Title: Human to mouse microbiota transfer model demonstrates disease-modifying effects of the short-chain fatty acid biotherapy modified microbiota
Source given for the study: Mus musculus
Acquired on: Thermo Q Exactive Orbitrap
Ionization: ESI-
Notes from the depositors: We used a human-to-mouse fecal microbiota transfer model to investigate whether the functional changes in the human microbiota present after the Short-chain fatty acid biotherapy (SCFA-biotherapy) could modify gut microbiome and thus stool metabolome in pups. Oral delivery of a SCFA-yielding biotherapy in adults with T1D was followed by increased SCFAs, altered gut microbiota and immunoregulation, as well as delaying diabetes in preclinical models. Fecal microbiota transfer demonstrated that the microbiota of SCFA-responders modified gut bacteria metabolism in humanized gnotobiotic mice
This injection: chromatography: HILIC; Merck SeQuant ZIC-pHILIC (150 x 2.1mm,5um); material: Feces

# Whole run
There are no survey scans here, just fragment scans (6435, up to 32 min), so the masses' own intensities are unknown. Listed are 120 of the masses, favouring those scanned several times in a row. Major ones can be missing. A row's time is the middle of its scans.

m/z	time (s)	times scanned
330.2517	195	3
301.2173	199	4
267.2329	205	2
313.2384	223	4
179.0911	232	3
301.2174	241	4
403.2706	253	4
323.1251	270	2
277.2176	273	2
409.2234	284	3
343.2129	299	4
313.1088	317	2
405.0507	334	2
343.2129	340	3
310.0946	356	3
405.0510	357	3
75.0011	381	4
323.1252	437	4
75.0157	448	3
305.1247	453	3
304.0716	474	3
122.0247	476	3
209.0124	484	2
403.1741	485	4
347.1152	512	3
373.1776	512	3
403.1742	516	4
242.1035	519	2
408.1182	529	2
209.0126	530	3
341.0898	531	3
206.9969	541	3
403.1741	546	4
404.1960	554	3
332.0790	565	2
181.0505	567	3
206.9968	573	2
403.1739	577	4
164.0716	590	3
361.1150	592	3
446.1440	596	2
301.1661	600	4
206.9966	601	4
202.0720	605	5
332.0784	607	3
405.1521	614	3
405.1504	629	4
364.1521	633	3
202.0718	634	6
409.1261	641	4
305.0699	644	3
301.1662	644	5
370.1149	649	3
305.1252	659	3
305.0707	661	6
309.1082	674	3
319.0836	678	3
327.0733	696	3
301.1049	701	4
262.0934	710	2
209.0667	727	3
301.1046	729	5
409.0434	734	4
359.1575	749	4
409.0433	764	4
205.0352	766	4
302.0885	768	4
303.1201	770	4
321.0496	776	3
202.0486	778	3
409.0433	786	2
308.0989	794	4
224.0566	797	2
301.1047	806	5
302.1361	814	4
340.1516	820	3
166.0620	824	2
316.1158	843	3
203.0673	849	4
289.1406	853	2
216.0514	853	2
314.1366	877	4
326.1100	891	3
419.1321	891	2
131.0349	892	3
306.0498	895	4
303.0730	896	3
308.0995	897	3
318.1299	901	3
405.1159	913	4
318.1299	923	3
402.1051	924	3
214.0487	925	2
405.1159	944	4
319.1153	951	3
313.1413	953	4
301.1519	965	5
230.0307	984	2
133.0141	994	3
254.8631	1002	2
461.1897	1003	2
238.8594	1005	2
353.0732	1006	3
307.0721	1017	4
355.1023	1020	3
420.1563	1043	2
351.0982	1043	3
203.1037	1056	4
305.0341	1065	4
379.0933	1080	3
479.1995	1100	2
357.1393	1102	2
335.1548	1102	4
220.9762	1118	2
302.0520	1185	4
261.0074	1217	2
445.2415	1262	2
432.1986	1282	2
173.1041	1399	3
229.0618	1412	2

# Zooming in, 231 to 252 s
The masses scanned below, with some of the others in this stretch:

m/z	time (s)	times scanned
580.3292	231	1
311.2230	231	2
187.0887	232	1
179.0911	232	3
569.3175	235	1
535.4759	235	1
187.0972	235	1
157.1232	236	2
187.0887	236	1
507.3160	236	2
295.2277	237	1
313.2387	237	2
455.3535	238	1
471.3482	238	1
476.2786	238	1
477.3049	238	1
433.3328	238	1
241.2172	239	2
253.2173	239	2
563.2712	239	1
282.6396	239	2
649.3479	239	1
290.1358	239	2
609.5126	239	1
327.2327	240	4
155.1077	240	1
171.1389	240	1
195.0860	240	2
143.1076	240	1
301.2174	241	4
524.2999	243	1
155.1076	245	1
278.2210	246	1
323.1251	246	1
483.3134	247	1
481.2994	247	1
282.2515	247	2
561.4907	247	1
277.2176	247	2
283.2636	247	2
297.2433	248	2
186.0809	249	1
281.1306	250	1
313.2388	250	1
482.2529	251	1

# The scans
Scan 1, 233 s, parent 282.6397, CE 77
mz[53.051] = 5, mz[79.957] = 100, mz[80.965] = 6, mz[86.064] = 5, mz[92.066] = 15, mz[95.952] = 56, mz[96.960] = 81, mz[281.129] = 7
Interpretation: Reads as inorganic or metal-containing ion. The spectrum may be mixed.

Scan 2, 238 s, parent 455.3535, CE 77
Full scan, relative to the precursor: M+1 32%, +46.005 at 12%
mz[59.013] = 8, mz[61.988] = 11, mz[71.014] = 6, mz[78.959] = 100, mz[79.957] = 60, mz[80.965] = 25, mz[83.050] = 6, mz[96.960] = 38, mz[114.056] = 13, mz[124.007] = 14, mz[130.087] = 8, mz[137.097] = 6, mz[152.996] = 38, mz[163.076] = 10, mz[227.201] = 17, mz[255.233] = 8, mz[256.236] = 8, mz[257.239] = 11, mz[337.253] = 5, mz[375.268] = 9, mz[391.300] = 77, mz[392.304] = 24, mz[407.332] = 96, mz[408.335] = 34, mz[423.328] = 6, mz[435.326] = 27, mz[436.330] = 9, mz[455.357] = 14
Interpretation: Composition C30H47O3-; not identified further. Some main peaks are unassigned, so the spectrum may be mixed.

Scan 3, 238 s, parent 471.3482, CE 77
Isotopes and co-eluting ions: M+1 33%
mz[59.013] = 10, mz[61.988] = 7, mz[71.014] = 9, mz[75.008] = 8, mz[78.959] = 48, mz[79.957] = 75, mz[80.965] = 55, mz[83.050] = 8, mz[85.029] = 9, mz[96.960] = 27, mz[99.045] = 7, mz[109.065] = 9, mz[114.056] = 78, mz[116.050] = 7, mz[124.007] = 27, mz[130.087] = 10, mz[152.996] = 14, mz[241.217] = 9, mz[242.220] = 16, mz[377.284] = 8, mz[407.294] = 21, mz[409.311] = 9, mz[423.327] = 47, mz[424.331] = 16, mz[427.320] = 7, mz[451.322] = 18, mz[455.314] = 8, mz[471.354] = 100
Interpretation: By mass alone: 130.087 C6H12NO2-, 116.050 C8H6N-, 114.056 C5H8NO2-, 109.065 C7H9O-, 99.045 C5H7O2-, 85.029 C4H5O2-, 83.050 C5H7O-, 75.008 C2H3O3-, 71.014 C3H3O2-, 59.013 C2H3O2-. No formula scored well. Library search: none.

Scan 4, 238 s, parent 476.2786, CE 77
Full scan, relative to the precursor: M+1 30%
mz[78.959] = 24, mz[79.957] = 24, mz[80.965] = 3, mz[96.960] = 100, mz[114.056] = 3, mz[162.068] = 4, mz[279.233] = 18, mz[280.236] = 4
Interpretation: [M-H]- of LPE 18:2, C23H44NO7P (rule-based lipid annotation).
Peaks: 78.959 = O3P-; 279.233 = C18H31O2-

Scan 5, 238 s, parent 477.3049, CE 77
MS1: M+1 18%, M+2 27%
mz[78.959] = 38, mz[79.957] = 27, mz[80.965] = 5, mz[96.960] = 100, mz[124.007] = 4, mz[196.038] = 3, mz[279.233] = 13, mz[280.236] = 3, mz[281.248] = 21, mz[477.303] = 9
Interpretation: [M-H]- of C28H46O4S; probably CC(C)C(C)C=CC(C)C1CCC2C3CC=C4CC(OS(=O)(=O)O)CCC4(C)C3CCC12C or a near isomer.
Chance of each structure for C28H46O4S [M-H]-: CC(C)C(C)C=CC(C)C1CCC2C3CC=C4CC(OS(=O)(=O)O)CCC4(C)C3CCC12C, p=0.20; C=CC(C)CCCC(C)C1CCC2C3CC=C4CC(OS(=O)(=O)O)CCC4(C)C3CCC12C, p=0.04; other, p=0.76
Peaks: 96.960 = HO4S-; 279.233 = C18H31O2-; 281.248 = C18H33O2-; 477.303 = C28H45O4S- (precursor)

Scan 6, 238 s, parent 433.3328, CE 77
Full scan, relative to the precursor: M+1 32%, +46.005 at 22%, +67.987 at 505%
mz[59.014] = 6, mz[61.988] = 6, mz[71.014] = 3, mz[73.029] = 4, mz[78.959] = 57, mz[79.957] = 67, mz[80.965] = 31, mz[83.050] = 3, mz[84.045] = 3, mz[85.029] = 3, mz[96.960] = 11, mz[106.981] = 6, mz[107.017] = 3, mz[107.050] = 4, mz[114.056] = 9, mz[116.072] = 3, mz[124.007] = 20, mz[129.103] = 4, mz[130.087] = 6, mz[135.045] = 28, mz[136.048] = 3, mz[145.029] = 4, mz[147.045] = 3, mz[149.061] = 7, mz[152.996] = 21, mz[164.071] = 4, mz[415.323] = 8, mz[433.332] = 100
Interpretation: Losses from the precursor: H2O to 415.323. By mass alone: 130.087 C6H12NO2-, 129.103 C6H13N2O-, 114.056 C5H8NO2-, 107.050 C7H7O-, 73.029 C3H5O2-, 59.014 C2H3O2-. No formula scored well. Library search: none.

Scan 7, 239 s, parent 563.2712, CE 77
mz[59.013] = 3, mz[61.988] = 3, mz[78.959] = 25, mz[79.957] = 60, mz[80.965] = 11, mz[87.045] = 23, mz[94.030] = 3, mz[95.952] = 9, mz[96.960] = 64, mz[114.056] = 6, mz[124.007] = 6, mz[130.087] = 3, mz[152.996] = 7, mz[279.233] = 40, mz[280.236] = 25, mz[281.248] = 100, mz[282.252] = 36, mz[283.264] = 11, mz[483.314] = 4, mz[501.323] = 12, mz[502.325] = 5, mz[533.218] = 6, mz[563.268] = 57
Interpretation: By mass alone: 114.056 C5H8NO2-, 87.045 C4H7O2-. No formula scored well. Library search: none. The spectrum may be mixed.

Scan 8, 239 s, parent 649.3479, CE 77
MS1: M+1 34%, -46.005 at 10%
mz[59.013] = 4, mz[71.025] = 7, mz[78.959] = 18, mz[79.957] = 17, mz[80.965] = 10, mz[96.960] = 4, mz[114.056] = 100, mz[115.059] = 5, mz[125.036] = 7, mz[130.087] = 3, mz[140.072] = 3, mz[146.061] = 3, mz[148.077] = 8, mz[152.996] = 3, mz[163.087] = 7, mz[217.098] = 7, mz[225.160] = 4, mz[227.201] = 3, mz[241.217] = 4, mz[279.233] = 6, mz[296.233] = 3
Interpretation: By mass alone: 125.036 C5H5N2O2-, 114.056 C5H8NO2-, 71.025 C2H3N2O-. Ranked ion formulas (unconfirmed): C27H58N2O11PS- 0.11. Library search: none.

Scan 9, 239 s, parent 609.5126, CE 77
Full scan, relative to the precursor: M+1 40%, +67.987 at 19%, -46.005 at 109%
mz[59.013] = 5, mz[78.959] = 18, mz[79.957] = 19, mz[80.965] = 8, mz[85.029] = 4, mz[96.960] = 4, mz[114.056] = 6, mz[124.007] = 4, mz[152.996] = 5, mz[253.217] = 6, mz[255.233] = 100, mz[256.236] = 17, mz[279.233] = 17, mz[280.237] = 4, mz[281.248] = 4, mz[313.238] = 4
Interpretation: Ion formula probably C37H69O6-.
Peaks: 59.013 = C2H3O2-; 253.217 = C16H29O2-; 255.233 = C16H31O2-; 279.233 = C18H31O2-

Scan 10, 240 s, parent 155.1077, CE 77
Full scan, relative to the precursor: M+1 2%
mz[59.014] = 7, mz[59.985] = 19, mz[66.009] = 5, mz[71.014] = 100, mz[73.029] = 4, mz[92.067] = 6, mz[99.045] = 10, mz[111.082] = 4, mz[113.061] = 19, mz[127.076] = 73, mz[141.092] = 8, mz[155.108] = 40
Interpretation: Composition C9H15O2-; not identified further.
Peaks: 59.014 = C2H3O2- (C7H12 lost); 71.014 = C3H3O2- (C6H12 lost); 73.029 = C3H5O2- (C6H10 lost); 99.045 = C5H7O2- (C4H8 lost); 111.082 = C7H11O- (C2H4O lost); 113.061 = C6H9O2- (C3H6 lost); 127.076 = C7H11O2- (C2H4 lost); 141.092 = C8H13O2- (CH2 lost); 155.108 = C9H15O2- (precursor)

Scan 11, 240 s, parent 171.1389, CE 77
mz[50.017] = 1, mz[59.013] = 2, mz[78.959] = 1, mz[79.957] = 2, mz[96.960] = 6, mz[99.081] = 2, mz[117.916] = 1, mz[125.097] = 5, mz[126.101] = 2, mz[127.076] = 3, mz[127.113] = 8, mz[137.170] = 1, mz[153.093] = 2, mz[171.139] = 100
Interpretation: Ion formula probably C10H19O2-. This spectrum alone may not be enough to confirm it. The spectrum may be mixed.
Peaks: 50.017 = C4H2-•; 59.013 = C2H3O2-; 99.081 = C6H11O- (C4H8O lost); 125.097 = C8H13O- (C2H6O lost); 127.076 = C7H11O2- (C3H8 lost); 127.113 = C8H15O- (C2H4O lost); 171.139 = C10H19O2- (precursor)

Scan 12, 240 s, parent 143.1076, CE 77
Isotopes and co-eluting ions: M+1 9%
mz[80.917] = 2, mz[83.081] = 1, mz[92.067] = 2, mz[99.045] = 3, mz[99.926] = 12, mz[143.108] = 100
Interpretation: C8H15O2-; most likely C8H16O2 as [M-H]-. No structure assigned.

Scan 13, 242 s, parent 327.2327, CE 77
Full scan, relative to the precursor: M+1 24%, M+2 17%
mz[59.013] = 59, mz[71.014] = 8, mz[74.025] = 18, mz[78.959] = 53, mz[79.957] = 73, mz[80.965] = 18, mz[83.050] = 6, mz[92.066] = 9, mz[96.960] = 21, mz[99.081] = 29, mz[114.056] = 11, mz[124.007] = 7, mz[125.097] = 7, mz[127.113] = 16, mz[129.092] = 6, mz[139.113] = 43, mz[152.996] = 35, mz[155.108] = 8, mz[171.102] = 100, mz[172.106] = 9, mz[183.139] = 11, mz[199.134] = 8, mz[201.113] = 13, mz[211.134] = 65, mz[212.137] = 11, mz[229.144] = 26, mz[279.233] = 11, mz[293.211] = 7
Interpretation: By mass alone: 155.108 C9H15O2-, 139.113 C9H15O-, 129.092 C7H13O2-, 127.113 C8H15O-, 125.097 C8H13O-, 114.056 C5H8NO2-, 99.081 C6H11O-, 83.050 C5H7O-, 74.025 C2H4NO2-, 71.014 C3H3O2-, 59.013 C2H3O2-. No formula scored well. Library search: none.

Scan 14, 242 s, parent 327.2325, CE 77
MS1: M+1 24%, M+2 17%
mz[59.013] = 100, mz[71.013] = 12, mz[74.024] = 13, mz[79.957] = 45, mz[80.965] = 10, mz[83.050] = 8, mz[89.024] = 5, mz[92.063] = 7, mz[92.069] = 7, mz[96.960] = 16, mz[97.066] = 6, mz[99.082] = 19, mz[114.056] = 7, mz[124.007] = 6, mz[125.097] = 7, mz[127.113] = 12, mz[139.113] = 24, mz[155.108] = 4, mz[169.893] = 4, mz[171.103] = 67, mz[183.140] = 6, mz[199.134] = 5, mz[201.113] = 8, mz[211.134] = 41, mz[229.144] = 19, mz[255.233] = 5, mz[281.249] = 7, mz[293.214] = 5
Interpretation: Ion formula probably C22H31O2-. This spectrum alone may not be enough to confirm it. Some main peaks are unassigned, so the spectrum may be mixed.

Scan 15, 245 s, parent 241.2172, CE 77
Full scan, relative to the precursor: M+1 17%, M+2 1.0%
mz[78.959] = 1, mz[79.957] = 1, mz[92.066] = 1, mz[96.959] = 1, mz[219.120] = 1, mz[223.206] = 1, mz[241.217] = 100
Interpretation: Ion formula probably C15H29O2-.

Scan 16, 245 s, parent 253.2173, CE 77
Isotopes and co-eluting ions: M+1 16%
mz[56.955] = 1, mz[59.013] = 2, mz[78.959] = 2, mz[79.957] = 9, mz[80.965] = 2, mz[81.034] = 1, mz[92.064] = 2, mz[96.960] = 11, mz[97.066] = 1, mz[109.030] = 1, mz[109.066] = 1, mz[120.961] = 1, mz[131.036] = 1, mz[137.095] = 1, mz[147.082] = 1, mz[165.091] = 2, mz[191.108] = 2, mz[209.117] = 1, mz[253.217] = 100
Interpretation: C16H29O2-; most likely C16H30O2 as [M-H]-. No structure assigned.

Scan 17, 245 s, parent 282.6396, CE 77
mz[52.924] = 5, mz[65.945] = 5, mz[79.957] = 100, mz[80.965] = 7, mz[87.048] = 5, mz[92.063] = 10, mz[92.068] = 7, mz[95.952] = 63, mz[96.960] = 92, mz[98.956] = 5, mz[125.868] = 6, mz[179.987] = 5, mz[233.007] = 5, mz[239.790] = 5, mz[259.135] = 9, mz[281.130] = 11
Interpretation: Reads as inorganic or metal-containing ion. The spectrum may be mixed.

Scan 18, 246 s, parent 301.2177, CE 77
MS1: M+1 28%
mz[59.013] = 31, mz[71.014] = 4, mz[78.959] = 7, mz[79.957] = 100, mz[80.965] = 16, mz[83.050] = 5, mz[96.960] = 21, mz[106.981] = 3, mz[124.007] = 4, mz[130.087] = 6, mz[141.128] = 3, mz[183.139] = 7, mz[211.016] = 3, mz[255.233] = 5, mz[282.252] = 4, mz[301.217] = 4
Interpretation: Ion formula probably C20H29O2-. Some main peaks are unassigned, so the spectrum may be mixed.

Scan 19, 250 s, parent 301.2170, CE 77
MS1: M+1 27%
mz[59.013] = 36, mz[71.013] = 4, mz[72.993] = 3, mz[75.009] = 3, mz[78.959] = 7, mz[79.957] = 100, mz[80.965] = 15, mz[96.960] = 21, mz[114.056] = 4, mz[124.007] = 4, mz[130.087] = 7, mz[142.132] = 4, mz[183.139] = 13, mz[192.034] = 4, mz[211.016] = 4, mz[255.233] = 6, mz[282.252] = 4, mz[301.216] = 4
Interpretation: Ion formula probably C20H29O2-. Some main peaks are unassigned, so the spectrum may be mixed.

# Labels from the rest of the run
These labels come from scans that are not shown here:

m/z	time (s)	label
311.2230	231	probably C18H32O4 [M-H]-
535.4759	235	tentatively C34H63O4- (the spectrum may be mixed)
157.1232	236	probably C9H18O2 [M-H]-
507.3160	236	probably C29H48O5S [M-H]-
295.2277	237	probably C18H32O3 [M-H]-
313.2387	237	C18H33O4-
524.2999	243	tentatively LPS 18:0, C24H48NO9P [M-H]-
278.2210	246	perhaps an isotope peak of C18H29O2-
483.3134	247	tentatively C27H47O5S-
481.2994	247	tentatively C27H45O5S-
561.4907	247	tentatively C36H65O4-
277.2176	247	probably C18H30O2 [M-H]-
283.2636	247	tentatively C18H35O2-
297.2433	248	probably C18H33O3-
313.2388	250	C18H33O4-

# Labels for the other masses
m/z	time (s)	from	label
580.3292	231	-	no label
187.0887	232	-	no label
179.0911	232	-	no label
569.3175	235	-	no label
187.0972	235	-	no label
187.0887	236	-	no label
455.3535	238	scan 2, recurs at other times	probably C30H47O3- (the spectrum may be mixed) (perhaps background, or a peak's tail)
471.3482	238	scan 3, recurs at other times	no label (perhaps background, or a peak's tail)
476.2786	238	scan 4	LPE 18:2, C23H44NO7P [M-H]-
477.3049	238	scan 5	likely CC(C)C(C)C=CC(C)C1CCC2C3CC=C4CC(OS(=O)(=O)O)CCC4(C)C3CCC12C or an isomer, C28H46O4S [M-H]-
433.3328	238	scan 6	no label
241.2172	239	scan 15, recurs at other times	tentatively C15H29O2- (perhaps background, or a peak's tail)
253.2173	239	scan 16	probably C16H30O2 [M-H]-
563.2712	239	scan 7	no label
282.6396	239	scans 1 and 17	probably an inorganic or metal-containing ion
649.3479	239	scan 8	no label
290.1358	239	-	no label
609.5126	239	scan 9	tentatively C37H69O6-
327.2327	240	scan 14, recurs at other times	tentatively C22H31O2- (the spectrum may be mixed) (perhaps background, or a peak's tail)
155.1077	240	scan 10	C9H15O2-
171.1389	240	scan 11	tentatively C10H19O2- (the spectrum may be mixed)
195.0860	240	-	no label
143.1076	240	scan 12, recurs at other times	probably C8H16O2 [M-H]- (perhaps background, or a peak's tail)
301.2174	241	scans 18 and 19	tentatively C20H29O2- (the spectrum may be mixed)
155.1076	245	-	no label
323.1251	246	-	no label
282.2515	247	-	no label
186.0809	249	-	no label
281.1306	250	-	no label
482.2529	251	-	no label